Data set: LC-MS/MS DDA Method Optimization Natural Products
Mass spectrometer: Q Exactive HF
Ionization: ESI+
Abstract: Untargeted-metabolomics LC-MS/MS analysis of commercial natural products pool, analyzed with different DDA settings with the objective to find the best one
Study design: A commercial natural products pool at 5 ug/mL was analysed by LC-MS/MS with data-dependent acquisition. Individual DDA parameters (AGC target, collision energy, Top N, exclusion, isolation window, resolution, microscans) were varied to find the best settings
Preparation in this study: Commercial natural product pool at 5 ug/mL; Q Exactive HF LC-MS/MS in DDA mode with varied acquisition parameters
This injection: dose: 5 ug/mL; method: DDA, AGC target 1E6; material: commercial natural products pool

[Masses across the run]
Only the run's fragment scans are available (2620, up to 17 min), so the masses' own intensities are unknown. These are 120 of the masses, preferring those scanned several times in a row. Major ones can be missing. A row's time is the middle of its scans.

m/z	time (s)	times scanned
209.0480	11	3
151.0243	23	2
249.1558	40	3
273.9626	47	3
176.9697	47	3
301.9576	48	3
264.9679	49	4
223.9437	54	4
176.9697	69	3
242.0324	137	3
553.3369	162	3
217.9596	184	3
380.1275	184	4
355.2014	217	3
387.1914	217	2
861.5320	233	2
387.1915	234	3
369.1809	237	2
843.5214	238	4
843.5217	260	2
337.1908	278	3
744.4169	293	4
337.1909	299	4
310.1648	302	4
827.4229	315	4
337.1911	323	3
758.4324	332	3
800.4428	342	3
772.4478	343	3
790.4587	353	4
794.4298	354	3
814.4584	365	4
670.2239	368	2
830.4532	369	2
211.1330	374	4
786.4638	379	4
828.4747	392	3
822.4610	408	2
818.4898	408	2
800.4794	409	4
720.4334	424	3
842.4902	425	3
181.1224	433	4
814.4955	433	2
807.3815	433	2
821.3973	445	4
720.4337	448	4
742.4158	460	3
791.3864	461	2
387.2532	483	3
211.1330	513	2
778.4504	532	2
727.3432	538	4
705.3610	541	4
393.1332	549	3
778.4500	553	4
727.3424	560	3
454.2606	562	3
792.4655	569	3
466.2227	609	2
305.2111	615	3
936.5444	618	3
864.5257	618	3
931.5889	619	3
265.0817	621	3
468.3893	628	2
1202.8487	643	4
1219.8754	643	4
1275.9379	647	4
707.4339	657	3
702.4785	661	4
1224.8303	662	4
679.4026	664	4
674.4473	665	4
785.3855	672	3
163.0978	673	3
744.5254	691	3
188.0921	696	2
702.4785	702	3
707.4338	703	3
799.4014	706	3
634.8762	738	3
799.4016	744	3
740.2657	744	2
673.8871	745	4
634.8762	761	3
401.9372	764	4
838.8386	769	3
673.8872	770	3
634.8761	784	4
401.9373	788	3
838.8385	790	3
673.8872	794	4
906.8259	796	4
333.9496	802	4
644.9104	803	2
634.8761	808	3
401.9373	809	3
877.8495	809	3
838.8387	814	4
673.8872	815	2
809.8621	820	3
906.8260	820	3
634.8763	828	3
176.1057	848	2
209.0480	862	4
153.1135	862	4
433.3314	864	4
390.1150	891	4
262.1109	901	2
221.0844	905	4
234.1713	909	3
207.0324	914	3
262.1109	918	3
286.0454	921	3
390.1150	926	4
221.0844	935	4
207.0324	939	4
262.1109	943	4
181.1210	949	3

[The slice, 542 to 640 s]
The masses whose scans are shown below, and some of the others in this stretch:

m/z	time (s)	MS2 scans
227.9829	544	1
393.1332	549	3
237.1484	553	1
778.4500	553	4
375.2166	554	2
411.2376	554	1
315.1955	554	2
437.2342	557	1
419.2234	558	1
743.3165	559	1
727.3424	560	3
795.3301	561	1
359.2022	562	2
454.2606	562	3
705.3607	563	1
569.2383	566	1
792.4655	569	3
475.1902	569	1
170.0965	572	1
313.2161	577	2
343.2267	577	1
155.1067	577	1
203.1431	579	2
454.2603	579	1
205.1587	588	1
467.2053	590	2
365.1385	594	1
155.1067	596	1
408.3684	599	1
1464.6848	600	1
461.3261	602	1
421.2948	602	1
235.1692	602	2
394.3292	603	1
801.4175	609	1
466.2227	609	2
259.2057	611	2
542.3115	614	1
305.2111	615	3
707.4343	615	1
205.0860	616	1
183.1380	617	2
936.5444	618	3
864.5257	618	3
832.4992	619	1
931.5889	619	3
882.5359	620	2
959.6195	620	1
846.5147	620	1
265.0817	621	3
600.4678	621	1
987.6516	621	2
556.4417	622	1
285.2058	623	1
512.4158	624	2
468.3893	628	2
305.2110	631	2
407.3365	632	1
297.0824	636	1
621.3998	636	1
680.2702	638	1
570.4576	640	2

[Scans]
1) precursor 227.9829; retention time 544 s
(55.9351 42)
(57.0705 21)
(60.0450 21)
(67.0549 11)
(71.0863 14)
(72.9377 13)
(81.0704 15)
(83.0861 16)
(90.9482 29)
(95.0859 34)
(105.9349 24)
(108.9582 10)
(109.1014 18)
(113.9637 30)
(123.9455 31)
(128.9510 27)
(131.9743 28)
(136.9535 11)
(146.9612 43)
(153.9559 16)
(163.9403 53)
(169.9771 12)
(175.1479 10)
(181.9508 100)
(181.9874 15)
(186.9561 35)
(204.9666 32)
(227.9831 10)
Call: Likely inorganic or metal-containing ion.

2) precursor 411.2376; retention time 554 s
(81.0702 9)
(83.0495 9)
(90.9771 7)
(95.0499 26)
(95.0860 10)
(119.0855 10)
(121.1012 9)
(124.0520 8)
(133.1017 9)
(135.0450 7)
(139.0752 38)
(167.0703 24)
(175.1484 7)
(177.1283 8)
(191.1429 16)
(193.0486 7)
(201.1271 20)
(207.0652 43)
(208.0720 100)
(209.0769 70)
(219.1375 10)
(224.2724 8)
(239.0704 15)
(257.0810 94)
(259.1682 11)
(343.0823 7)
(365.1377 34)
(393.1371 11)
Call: The ion is C22H35O7+.

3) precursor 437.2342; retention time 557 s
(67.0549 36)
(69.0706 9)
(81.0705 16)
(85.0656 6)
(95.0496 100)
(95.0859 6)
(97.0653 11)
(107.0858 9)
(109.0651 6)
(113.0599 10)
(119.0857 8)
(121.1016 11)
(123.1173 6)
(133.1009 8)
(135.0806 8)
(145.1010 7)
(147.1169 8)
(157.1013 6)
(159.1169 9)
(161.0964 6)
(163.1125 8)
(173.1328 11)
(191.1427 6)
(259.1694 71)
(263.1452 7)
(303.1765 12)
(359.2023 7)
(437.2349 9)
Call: Small ions: 173.1328 C13H17+, 159.1169 C12H15+, 157.1013 C12H13+, 147.1169 C11H15+, 145.1010 C11H13+, 135.0806 C9H11O+, 133.1009 C10H13+, 123.1173 C9H15+, 121.1016 C9H13+, 119.0857 C9H11+, 113.0599 C6H9O2+, 109.0651 C7H9O+, 107.0858 C8H11+, 97.0653 C6H9O+, 95.0859 C7H11+, 95.0496 C6H7O+, 81.0705 C6H9+. No confident formula. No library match.

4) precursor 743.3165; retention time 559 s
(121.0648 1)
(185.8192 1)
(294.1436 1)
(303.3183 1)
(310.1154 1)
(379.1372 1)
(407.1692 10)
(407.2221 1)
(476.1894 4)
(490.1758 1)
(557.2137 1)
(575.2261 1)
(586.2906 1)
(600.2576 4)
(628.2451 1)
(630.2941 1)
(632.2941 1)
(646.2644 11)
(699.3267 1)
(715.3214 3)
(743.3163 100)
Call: Tentatively Antibiotic A-54556B, CC=CC=CC=CC(=O)NC(Cc1ccccc1)C(=O)NC1COC(=O)C2CCCN2C(=O)C(C)NC(=O)C(C)N(C)C(=O)C2CCCN2C1=O or a related isomer (C37H48N6O8, [M+K]+). Likely class: Peptidomimetics. This ion alone may not settle the call.
Assigned peaks:
  m/z 121.0648 C8H9O+
  m/z 310.1154 C12H16N5O5+
  m/z 407.1692 C17H28KN4O5+
  m/z 600.2576 C31H39KN5O5+
  m/z 646.2644 C32H41KN5O7+
  m/z 699.3267 C36H48KN6O6+
  m/z 715.3214 C36H48KN6O7+
  m/z 743.3163 C37H48KN6O8+ precursor

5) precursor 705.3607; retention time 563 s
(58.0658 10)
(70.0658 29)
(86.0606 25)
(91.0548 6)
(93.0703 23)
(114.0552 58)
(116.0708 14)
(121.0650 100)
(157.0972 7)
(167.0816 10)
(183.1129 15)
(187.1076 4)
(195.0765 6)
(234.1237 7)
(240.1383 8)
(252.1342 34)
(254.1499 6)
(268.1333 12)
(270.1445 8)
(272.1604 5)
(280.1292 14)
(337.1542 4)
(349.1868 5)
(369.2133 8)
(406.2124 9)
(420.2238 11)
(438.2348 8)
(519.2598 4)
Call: Appears at about the same time as scan 4, and together they fit one molecule, C37H48N6O8, as [M+K]+ there and [M+H]+ here. Tentatively Antibiotic A-54556B, CC=CC=CC=CC(=O)NC(Cc1ccccc1)C(=O)NC1COC(=O)C2CCCN2C(=O)C(C)NC(=O)C(C)N(C)C(=O)C2CCCN2C1=O or a related isomer (C37H48N6O8, [M+H]+).
Assigned peaks:
  m/z 58.0658 C3H8N+
  m/z 70.0658 C4H8N+
  m/z 86.0606 C4H8NO+
  m/z 91.0548 C7H7+
  m/z 93.0703 C7H9+
  m/z 114.0552 C5H8NO2+
  m/z 116.0708 C5H10NO2+
  m/z 121.0650 C8H9O+
  m/z 157.0972 C7H13N2O2+
  m/z 167.0816 C8H11N2O2+
  m/z 183.1129 C9H15N2O2+
  m/z 187.1076 C8H15N2O3+
  m/z 195.0765 C9H11N2O3+
  m/z 234.1237 C12H16N3O2+
  m/z 240.1383 C16H18NO+
  m/z 252.1342 C12H18N3O3+
  m/z 254.1499 C12H20N3O3+
  m/z 268.1333 C17H18NO2+
  m/z 270.1445 C12H20N3O4+
  m/z 272.1604 C12H22N3O4+
  m/z 280.1292 C13H18N3O4+
  m/z 369.2133 C17H29N4O5+
  m/z 406.2124 C24H28N3O3+
  m/z 420.2238 C20H30N5O5+
  m/z 438.2348 C20H32N5O6+

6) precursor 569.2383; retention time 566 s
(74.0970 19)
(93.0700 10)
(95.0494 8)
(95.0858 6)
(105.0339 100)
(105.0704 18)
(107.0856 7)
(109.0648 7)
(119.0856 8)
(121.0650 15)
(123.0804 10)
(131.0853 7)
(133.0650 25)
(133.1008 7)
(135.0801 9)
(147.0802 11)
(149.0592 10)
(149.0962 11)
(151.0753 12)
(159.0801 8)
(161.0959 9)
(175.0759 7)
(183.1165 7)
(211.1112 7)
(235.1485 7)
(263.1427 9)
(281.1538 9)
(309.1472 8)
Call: The ion is C31H37O10+.
Assigned peaks:
  m/z 93.0700 C7H9+
  m/z 95.0494 C6H7O+
  m/z 95.0858 C7H11+
  m/z 105.0339 C7H5O+
  m/z 105.0704 C8H9+
  m/z 107.0856 C8H11+
  m/z 109.0648 C7H9O+
  m/z 119.0856 C9H11+
  m/z 121.0650 C8H9O+
  m/z 123.0804 C8H11O+
  m/z 131.0853 C10H11+
  m/z 133.0650 C9H9O+
  m/z 133.1008 C10H13+
  m/z 135.0801 C9H11O+
  m/z 147.0802 C10H11O+
  m/z 149.0592 C9H9O2+
  m/z 149.0962 C10H13O+
  m/z 151.0753 C9H11O2+
  m/z 159.0801 C11H11O+
  m/z 161.0959 C11H13O+
  m/z 175.0759 C11H11O2+
  m/z 183.1165 C14H15+
  m/z 211.1112 C15H15O+
  m/z 235.1485 C18H19+
  m/z 263.1427 C19H19O+
  m/z 281.1538 C19H21O2+

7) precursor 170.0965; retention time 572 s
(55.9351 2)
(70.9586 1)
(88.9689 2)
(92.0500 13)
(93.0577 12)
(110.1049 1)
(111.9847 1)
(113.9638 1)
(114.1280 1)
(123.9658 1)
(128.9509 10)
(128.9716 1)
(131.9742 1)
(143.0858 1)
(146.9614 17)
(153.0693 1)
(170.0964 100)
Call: The ion is C12H12N+.

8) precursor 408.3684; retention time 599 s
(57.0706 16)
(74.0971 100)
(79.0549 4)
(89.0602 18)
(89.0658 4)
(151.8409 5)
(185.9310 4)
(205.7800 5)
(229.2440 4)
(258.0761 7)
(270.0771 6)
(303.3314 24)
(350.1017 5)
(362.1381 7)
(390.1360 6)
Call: Ion formula probably C22H50NO5+. This spectrum alone may not be enough to confirm it.
Assigned peaks:
  m/z 57.0706 C4H9+
  m/z 79.0549 C6H7+

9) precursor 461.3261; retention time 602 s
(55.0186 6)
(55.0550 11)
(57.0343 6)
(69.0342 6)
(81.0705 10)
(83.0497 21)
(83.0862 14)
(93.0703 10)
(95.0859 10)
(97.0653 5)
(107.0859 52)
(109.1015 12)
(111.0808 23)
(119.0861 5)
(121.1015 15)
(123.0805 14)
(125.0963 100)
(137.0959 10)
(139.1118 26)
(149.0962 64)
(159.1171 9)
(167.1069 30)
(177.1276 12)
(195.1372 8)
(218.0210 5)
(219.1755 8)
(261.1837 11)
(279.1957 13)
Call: Ion formula probably C28H45O5+.
Assigned peaks:
  m/z 55.0186 C3H3O+
  m/z 55.0550 C4H7+
  m/z 57.0343 C3H5O+
  m/z 69.0342 C4H5O+
  m/z 81.0705 C6H9+
  m/z 83.0497 C5H7O+
  m/z 83.0862 C6H11+
  m/z 93.0703 C7H9+
  m/z 95.0859 C7H11+
  m/z 97.0653 C6H9O+
  m/z 107.0859 C8H11+
  m/z 109.1015 C8H13+
  m/z 111.0808 C7H11O+
  m/z 119.0861 C9H11+
  m/z 121.1015 C9H13+
  m/z 123.0805 C8H11O+
  m/z 125.0963 C8H13O+
  m/z 137.0959 C9H13O+
  m/z 139.1118 C9H15O+
  m/z 149.0962 C10H13O+
  m/z 159.1171 C12H15+
  m/z 167.1069 C10H15O2+
  m/z 177.1276 C12H17O+
  m/z 195.1372 C12H19O2+
  m/z 219.1755 C15H23O+
  m/z 279.1957 C17H27O3+

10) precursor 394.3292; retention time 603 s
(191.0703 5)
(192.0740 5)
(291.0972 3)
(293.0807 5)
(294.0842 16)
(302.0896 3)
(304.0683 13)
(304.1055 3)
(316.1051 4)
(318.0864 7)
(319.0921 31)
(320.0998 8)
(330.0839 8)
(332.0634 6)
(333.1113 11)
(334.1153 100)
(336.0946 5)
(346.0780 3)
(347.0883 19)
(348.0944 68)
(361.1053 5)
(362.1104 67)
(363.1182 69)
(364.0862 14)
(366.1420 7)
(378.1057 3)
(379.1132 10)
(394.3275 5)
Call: The ion is C22H45NNaO3+. This ion alone may not settle the call. Some main peaks are unassigned, so the spectrum may be mixed.

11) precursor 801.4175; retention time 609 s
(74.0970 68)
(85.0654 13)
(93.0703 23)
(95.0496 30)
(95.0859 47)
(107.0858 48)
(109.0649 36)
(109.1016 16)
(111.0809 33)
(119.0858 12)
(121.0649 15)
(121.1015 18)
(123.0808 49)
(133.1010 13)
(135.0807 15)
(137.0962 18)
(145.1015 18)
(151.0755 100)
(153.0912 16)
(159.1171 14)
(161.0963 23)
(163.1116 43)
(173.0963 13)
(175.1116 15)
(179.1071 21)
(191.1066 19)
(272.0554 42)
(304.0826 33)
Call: Small ions: 163.1116 C11H15O+, 159.1171 C12H15+, 153.0912 C9H13O2+, 151.0755 C9H11O2+, 145.1015 C11H13+, 137.0962 C9H13O+, 135.0807 C9H11O+, 133.1010 C10H13+, 123.0808 C8H11O+, 121.1015 C9H13+, 121.0649 C8H9O+, 119.0858 C9H11+, 111.0809 C7H11O+, 109.1016 C8H13+, 109.0649 C7H9O+, 107.0858 C8H11+, 95.0859 C7H11+, 95.0496 C6H7O+, 93.0703 C7H9+, 74.0970 C4H12N+. No confident formula. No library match.

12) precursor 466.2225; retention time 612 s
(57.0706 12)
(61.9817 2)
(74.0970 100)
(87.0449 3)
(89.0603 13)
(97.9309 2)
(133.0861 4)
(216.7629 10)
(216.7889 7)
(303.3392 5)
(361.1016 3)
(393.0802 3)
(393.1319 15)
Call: C27H32NO6+; most likely C27H31NO6 as [M+H]+. No structure assigned. This scan alone may not settle the call.
Assigned peaks:
  m/z 57.0706 C4H9+
  m/z 74.0970 C4H12N+

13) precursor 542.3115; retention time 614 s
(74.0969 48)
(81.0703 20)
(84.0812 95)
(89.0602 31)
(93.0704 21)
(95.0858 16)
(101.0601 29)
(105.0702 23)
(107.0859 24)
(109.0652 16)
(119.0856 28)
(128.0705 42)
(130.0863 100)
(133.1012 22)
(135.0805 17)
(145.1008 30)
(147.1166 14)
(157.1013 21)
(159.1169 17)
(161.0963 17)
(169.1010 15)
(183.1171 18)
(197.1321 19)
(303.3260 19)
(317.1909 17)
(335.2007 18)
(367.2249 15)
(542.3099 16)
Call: Tentative formulas, best first: C31H44NO7+, score 0.81. Under C31H44NO7+: fragment formulas: 335.2007 C23H27O2+, 317.1909 C23H25O+, 197.1321 C15H17+, 183.1171 C14H15+, 169.1010 C13H13+, 161.0963 C11H13O+, 159.1169 C12H15+, 157.1013 C12H13+, 147.1166 C11H15+, 145.1008 C11H13+, 135.0805 C9H11O+, 133.1012 C10H13+, 130.0863 C6H12NO2+, 128.0705 C6H10NO2+, 119.0856 C9H11+, 109.0652 C7H9O+, 107.0859 C8H11+, 105.0702 C8H9+, 101.0601 C5H9O2+, 95.0858 C7H11+, 93.0704 C7H9+, 84.0812 C5H10N+, 81.0703 C6H9+, 74.0969 C4H12N+. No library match.

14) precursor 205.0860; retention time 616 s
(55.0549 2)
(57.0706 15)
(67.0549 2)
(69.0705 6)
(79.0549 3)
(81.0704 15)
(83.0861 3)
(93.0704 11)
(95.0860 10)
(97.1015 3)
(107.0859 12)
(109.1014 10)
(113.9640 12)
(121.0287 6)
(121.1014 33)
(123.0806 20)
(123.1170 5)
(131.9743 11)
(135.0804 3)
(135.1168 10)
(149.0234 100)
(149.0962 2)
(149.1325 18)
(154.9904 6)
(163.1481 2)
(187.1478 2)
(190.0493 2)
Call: [M+H-H2O]+ of C12H14O4; best candidate, uncertain: Monobutyl phthalate, CCCCOC(=O)c1ccccc1C(=O)O. Likely class: Benzene and substituted derivatives.
Ranked candidates for C12H14O4 [M+H-H2O]+:
  55% Monobutyl phthalate, CCCCOC(=O)c1ccccc1C(=O)O
  45% not listed
Assigned peaks:
  m/z 57.0706 C4H9+
  m/z 69.0705 C5H9+
  m/z 81.0704 C6H9+
  m/z 93.0704 C7H9+
  m/z 107.0859 C8H11+
  m/z 121.0287 C7H5O2+
  m/z 121.1014 C9H13+
  m/z 123.0806 C8H11O+
  m/z 149.0234 C8H5O3+

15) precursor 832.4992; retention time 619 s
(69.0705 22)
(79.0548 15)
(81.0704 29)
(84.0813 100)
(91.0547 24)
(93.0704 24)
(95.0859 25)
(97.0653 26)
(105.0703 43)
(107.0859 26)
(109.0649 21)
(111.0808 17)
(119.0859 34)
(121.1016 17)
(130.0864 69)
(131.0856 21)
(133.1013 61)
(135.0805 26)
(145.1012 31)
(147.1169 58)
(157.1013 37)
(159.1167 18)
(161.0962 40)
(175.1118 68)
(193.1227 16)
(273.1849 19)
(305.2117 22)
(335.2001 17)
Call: Small ions: 159.1167 C12H15+, 157.1013 C12H13+, 147.1169 C11H15+, 145.1012 C11H13+, 135.0805 C9H11O+, 133.1013 C10H13+, 131.0856 C10H11+, 130.0864 C6H12NO2+, 121.1016 C9H13+, 119.0859 C9H11+, 111.0808 C7H11O+, 109.0649 C7H9O+, 107.0859 C8H11+, 105.0703 C8H9+, 97.0653 C6H9O+, 95.0859 C7H11+, 93.0704 C7H9+, 91.0547 C7H7+, 84.0813 C5H10N+, 81.0704 C6H9+, 79.0548 C6H7+. No confident formula. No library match.

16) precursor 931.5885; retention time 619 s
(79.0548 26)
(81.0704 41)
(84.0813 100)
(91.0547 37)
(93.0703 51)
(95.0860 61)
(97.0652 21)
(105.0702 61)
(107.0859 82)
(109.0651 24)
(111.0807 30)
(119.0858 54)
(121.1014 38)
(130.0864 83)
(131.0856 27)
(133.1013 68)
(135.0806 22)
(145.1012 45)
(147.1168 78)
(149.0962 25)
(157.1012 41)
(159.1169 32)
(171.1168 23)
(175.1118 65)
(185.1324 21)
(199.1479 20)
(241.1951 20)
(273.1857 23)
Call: Likely Rapamycin, COC1CC2CCC(C)C(O)(O2)C(=O)C(=O)N2CCCCC2C(=O)OC(C(C)CC2CCC(O)C(OC)C2)CC(=O)C(C)C=C(C)C(O)C(OC)C(=O)C(C)CC(C)C=CC=CC=C1C (C51H79NO13, [M+NH4]+).
Ranked candidates for C51H79NO13 [M+NH4]+:
  78% Rapamycin, COC1CC2CCC(C)C(O)(O2)C(=O)C(=O)N2CCCCC2C(=O)OC(C(C)CC2CCC(O)C(OC)C2)CC(=O)C(C)C=C(C)C(O)C(OC)C(=O)C(C)CC(C)C=CC=CC=C1C
  4% Seco Rapamycin, COC(CC1CCC(C)C(O)(C(=O)C(=O)N2CCCCC2C(=O)O)O1)C(C)=CC=CC=CC(C)CC(C)C(=O)C(OC)C(O)C(C)=CC(C)C(=O)C=CC(C)CC1CCC(O)C(OC)C1
  18% not listed
Assigned peaks:
  m/z 79.0548 C6H7+
  m/z 81.0704 C6H9+
  m/z 84.0813 C5H10N+ tetrahydropyridinium (piperidine type)
  m/z 91.0547 C7H7+
  m/z 93.0703 C7H9+
  m/z 95.0860 C7H11+
  m/z 97.0652 C6H9O+
  m/z 105.0702 C8H9+
  m/z 107.0859 C8H11+
  m/z 109.0651 C7H9O+
  m/z 111.0807 C7H11O+
  m/z 119.0858 C9H11+
  m/z 121.1014 C9H13+
  m/z 130.0864 C6H12NO2+
  m/z 131.0856 C10H11+
  m/z 133.1013 C10H13+
  m/z 135.0806 C9H11O+
  m/z 145.1012 C11H13+
  m/z 147.1168 C11H15+
  m/z 149.0962 C10H13O+
  m/z 157.1012 C12H13+
  m/z 159.1169 C12H15+
  m/z 171.1168 C13H15+
  m/z 175.1118 C12H15O+
  m/z 185.1324 C14H17+
  m/z 199.1479 C15H19+
  m/z 241.1951 C18H25+
  m/z 273.1857 C18H25O2+

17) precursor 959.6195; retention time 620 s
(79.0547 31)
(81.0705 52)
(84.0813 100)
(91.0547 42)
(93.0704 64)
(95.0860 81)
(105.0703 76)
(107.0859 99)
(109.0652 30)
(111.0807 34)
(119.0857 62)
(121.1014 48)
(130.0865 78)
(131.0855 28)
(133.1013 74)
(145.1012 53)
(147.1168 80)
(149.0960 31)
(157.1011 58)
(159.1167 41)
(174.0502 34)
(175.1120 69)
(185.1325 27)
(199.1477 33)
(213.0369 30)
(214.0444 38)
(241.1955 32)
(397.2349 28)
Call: C53H87N2O13+; most likely C53H83NO13 as [M+NH4]+. No structure assigned.
Ranked candidates for C53H83NO13 [M+NH4]+:
  5% COC1CC2CCC(C)C(O)(O2)C(=O)C(=O)N2CCCCC2C(=O)OC(C(C)CC2CCC(OC)C(OC)C2)CC(=O)C(C)C=C(C)C(OC)C(OC)C(=O)C(C)CC(C)C=CC=CC=C1C
  5% COC1CC(CC(C)C2CC(=O)C(C)C=C(C)C(O)C(OC)C(=O)C(C)CC(C)C=CC=CC=C(C)C(OC(C)C)CC3CCC(C)C(O)(O3)C(=O)C(=O)N3CCCCC3C(=O)O2)CCC1O
  4% COC1CC(CC(C)C2CC(=O)C(C)C=C(C)C(O)C(OC)C(=O)C(C)CC(C)C=CC=CC=C(C)C(C)CC3CCC(C)C(O)(O3)C(=O)C(=O)N3CCCCC3C(=O)O2)CCC1OCCO
  4% CCOC1CCC(CC(C)C2CC(=O)C(C)C=C(C)C(O)C(OC)C(=O)C(C)CC(C)C=CC=CC=C(C)C(OC)CC3CCC(C)C(O)(O3)C(=O)C(=O)N3CCCCC3C(=O)O2)CC1OC
  82% not listed
Assigned peaks:
  m/z 79.0547 C6H7+
  m/z 81.0705 C6H9+
  m/z 84.0813 C5H10N+
  m/z 91.0547 C7H7+
  m/z 93.0704 C7H9+
  m/z 95.0860 C7H11+
  m/z 105.0703 C8H9+
  m/z 107.0859 C8H11+
  m/z 109.0652 C7H9O+
  m/z 111.0807 C7H11O+
  m/z 119.0857 C9H11+
  m/z 121.1014 C9H13+
  m/z 130.0865 C6H12NO2+
  m/z 131.0855 C10H11+
  m/z 133.1013 C10H13+
  m/z 145.1012 C11H13+
  m/z 147.1168 C11H15+
  m/z 149.0960 C10H13O+
  m/z 157.1011 C12H13+
  m/z 159.1167 C12H15+
  m/z 175.1120 C12H15O+
  m/z 185.1325 C14H17+
  m/z 199.1477 C15H19+
  m/z 241.1955 C18H25+
  m/z 397.2349 C20H33N2O6+

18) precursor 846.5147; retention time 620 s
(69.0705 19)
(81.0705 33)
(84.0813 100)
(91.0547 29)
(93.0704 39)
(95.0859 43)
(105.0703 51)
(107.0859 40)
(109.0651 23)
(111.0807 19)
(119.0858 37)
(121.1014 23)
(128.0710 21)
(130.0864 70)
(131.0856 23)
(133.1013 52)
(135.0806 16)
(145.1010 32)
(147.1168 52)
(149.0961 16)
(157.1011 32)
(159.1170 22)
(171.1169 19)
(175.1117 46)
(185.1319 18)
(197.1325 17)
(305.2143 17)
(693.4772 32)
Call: Small ions: 171.1169 C13H15+, 159.1170 C12H15+, 157.1011 C12H13+, 149.0961 C10H13O+, 147.1168 C11H15+, 145.1010 C11H13+, 135.0806 C9H11O+, 133.1013 C10H13+, 131.0856 C10H11+, 130.0864 C6H12NO2+, 128.0710 C6H10NO2+, 121.1014 C9H13+, 119.0858 C9H11+, 111.0807 C7H11O+, 109.0651 C7H9O+, 107.0859 C8H11+, 105.0703 C8H9+, 95.0859 C7H11+, 93.0704 C7H9+, 91.0547 C7H7+, 84.0813 C5H10N+. No confident formula. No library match.

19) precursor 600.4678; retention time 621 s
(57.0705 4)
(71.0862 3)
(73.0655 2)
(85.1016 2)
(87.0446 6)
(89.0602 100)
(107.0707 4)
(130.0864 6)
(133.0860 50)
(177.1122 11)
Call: [M+NH4]+ of C30H62O10; probably Polidocanol, CCCCCCCCCCCCOCCOCCOCCOCCOCCOCCOCCOCCOCCO or a near isomer. Likely class: Organooxygen compounds.
Assigned peaks:
  m/z 87.0446 C4H7O2+
  m/z 89.0602 C4H9O2+
  m/z 107.0707 C4H11O3+
  m/z 133.0860 C6H13O3+
  m/z 177.1122 C8H17O4+

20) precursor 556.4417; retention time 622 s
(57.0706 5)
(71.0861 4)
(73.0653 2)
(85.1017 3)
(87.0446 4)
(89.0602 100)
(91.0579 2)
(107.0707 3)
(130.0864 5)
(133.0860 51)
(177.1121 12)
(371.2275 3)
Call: Tentatively Octaethylene glycol monododecyl ether, CCCCCCCCCCCCOCCOCCOCCOCCOCCOCCOCCOCCO or a related isomer (C28H58O9, [M+NH4]+). Likely class: Organooxygen compounds.
Assigned peaks:
  m/z 57.0706 C4H9+
  m/z 71.0861 C5H11+
  m/z 87.0446 C4H7O2+
  m/z 89.0602 C4H9O2+
  m/z 133.0860 C6H13O3+
  m/z 177.1121 C8H17O4+

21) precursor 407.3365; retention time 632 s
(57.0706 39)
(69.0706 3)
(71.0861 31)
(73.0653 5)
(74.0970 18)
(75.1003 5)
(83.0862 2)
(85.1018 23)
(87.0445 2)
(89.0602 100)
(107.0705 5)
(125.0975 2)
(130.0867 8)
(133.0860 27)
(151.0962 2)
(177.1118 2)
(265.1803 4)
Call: [M+H]+ of C22H46O6; probably Laureth-5, CCCCCCCCCCCCOCCOCCOCCOCCOCCO or a near isomer. Likely class: Organooxygen compounds.
Assigned peaks:
  m/z 57.0706 C4H9+
  m/z 71.0861 C5H11+
  m/z 73.0653 C4H9O+
  m/z 85.1018 C6H13+
  m/z 107.0705 C4H11O3+

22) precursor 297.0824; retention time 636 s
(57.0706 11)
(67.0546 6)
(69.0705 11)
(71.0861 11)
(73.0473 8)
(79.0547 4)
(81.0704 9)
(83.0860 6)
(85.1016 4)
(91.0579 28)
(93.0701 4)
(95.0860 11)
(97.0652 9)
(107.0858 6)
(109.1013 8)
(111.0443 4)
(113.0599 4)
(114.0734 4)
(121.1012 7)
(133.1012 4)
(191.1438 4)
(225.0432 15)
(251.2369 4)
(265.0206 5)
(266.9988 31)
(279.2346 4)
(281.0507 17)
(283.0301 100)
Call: Small ions: 97.0652 C6H9O+, 95.0860 C7H11+, 83.0860 C6H11+, 81.0704 C6H9+, 71.0861 C5H11+, 69.0705 C5H9+, 67.0546 C5H7+. No confident formula. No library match.

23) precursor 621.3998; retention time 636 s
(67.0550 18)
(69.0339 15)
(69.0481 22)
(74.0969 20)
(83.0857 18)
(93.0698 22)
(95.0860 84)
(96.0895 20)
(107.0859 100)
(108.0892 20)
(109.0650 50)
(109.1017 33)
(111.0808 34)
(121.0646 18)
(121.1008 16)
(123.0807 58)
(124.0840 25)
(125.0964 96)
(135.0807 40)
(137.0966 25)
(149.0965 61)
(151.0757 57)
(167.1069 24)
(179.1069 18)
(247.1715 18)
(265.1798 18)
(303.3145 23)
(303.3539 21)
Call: Ion formula probably C35H57O9+.
Assigned peaks:
  m/z 67.0550 C5H7+
  m/z 69.0339 C4H5O+
  m/z 83.0857 C6H11+
  m/z 93.0698 C7H9+
  m/z 95.0860 C7H11+
  m/z 107.0859 C8H11+
  m/z 109.0650 C7H9O+
  m/z 109.1017 C8H13+
  m/z 111.0808 C7H11O+
  m/z 121.0646 C8H9O+
  m/z 121.1008 C9H13+
  m/z 123.0807 C8H11O+
  m/z 125.0964 C8H13O+
  m/z 135.0807 C9H11O+
  m/z 137.0966 C9H13O+
  m/z 149.0965 C10H13O+
  m/z 151.0757 C9H11O2+
  m/z 167.1069 C10H15O2+
  m/z 179.1069 C11H15O2+
  m/z 265.1798 C16H25O3+

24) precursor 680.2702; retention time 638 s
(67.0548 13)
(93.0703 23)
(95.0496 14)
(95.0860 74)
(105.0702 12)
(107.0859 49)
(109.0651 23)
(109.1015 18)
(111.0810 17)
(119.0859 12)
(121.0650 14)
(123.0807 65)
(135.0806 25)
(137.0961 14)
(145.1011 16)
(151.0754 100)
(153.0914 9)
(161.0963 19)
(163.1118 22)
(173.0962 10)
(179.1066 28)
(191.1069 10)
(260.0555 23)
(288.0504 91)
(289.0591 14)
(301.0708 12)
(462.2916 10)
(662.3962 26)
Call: C36H42NO12+; most likely C36H41NO12 as [M+H]+. No structure assigned. Likely class: Naphthofurans.
Assigned peaks:
  m/z 67.0548 C5H7+
  m/z 93.0703 C7H9+
  m/z 95.0496 C6H7O+
  m/z 95.0860 C7H11+
  m/z 105.0702 C8H9+
  m/z 107.0859 C8H11+
  m/z 109.0651 C7H9O+
  m/z 109.1015 C8H13+
  m/z 111.0810 C7H11O+
  m/z 119.0859 C9H11+
  m/z 121.0650 C8H9O+
  m/z 123.0807 C8H11O+
  m/z 135.0806 C9H11O+
  m/z 137.0961 C9H13O+
  m/z 145.1011 C11H13+
  m/z 151.0754 C9H11O2+
  m/z 153.0914 C9H13O2+
  m/z 161.0963 C11H13O+
  m/z 163.1118 C11H15O+
  m/z 173.0962 C12H13O+
  m/z 179.1066 C11H15O2+
  m/z 191.1069 C12H15O2+
  m/z 260.0555 C13H10NO5+
  m/z 288.0504 C14H10NO6+
  m/z 289.0591 C14H11NO6+•
  m/z 301.0708 C16H13O6+

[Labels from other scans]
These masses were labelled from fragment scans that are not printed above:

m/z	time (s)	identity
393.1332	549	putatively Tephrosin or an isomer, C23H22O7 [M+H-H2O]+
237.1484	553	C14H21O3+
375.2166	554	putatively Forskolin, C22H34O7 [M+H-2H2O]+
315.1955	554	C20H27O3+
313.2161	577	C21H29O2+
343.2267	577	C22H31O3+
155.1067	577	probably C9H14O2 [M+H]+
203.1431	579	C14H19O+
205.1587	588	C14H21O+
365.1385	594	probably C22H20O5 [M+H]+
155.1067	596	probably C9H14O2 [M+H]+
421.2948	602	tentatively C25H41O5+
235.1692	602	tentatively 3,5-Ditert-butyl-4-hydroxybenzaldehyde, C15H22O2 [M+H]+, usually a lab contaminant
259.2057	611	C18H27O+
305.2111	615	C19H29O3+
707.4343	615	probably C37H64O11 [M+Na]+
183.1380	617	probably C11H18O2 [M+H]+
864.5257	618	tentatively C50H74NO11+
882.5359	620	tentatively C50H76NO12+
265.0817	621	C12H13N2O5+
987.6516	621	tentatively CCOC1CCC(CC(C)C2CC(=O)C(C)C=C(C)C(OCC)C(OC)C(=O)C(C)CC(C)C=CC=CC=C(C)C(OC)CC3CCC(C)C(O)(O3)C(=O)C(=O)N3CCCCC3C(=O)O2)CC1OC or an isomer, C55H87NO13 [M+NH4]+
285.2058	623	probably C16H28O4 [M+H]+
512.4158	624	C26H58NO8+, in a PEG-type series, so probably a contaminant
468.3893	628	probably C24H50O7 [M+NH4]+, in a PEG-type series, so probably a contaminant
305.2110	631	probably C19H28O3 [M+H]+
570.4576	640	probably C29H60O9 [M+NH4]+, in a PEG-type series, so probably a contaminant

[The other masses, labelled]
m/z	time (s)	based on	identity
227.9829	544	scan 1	probably an inorganic or metal-containing ion
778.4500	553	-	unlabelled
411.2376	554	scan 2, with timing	probably [M+H]+ of the molecule that gives 375.2166 (putatively Forskolin)
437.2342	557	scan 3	unlabelled
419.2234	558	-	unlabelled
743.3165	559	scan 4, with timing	probably [M+K]+ of the molecule that gives 705.3607 (tentatively Antibiotic A-54556B or an isomer)
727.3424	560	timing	probably [M+Na]+ of the molecule that gives 705.3607 (tentatively Antibiotic A-54556B or an isomer)
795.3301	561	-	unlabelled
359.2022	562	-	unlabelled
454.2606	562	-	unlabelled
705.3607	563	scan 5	tentatively Antibiotic A-54556B or an isomer, C37H48N6O8 [M+H]+
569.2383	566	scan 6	C31H37O10+
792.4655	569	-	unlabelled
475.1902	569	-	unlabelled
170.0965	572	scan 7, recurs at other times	probably C12H12N+ (perhaps background, or a peak's tail)
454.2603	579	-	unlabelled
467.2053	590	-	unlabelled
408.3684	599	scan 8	tentatively C22H50NO5+
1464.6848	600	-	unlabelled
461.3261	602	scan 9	tentatively C28H45O5+
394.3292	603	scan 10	probably C22H45NNaO3+ (the spectrum may be mixed)
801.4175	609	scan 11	unlabelled
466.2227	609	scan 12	probably C27H31NO6 [M+H]+
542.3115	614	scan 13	unlabelled
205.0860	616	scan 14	tentatively Monobutyl phthalate, C12H14O4 [M+H-H2O]+, usually a lab contaminant
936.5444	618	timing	probably [M+Na]+ of the molecule that gives 931.5889 (likely Rapamycin)
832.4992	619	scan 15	unlabelled
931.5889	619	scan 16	likely Rapamycin, C51H79NO13 [M+NH4]+
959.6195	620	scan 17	probably C53H83NO13 [M+NH4]+
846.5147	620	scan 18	unlabelled
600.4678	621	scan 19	likely Polidocanol or an isomer, C30H62O10 [M+NH4]+, usually a lab contaminant
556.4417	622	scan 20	tentatively Octaethylene glycol monododecyl ether or an isomer, C28H58O9 [M+NH4]+, usually a lab contaminant
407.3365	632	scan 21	likely Laureth-5 or an isomer, C22H46O6 [M+H]+, usually a lab contaminant
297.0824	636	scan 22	unlabelled
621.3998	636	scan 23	tentatively C35H57O9+
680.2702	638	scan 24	probably C36H41NO12 [M+H]+

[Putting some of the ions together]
- At 554 s, 2 masses probably come from one molecule, putatively Forskolin (C22H34O7): 375.2166 [M+H-2H2O]+ and 411.2376 [M+H]+.
- At 563 s, 3 masses probably come from one molecule, tentatively Antibiotic A-54556B or an isomer (C37H48N6O8): 705.3607 [M+H]+, 727.3424 [M+Na]+ and 743.3165 [M+K]+.
- At 619 s, 2 masses probably come from one molecule, likely Rapamycin (C51H79NO13): 931.5889 [M+NH4]+ and 936.5444 [M+Na]+.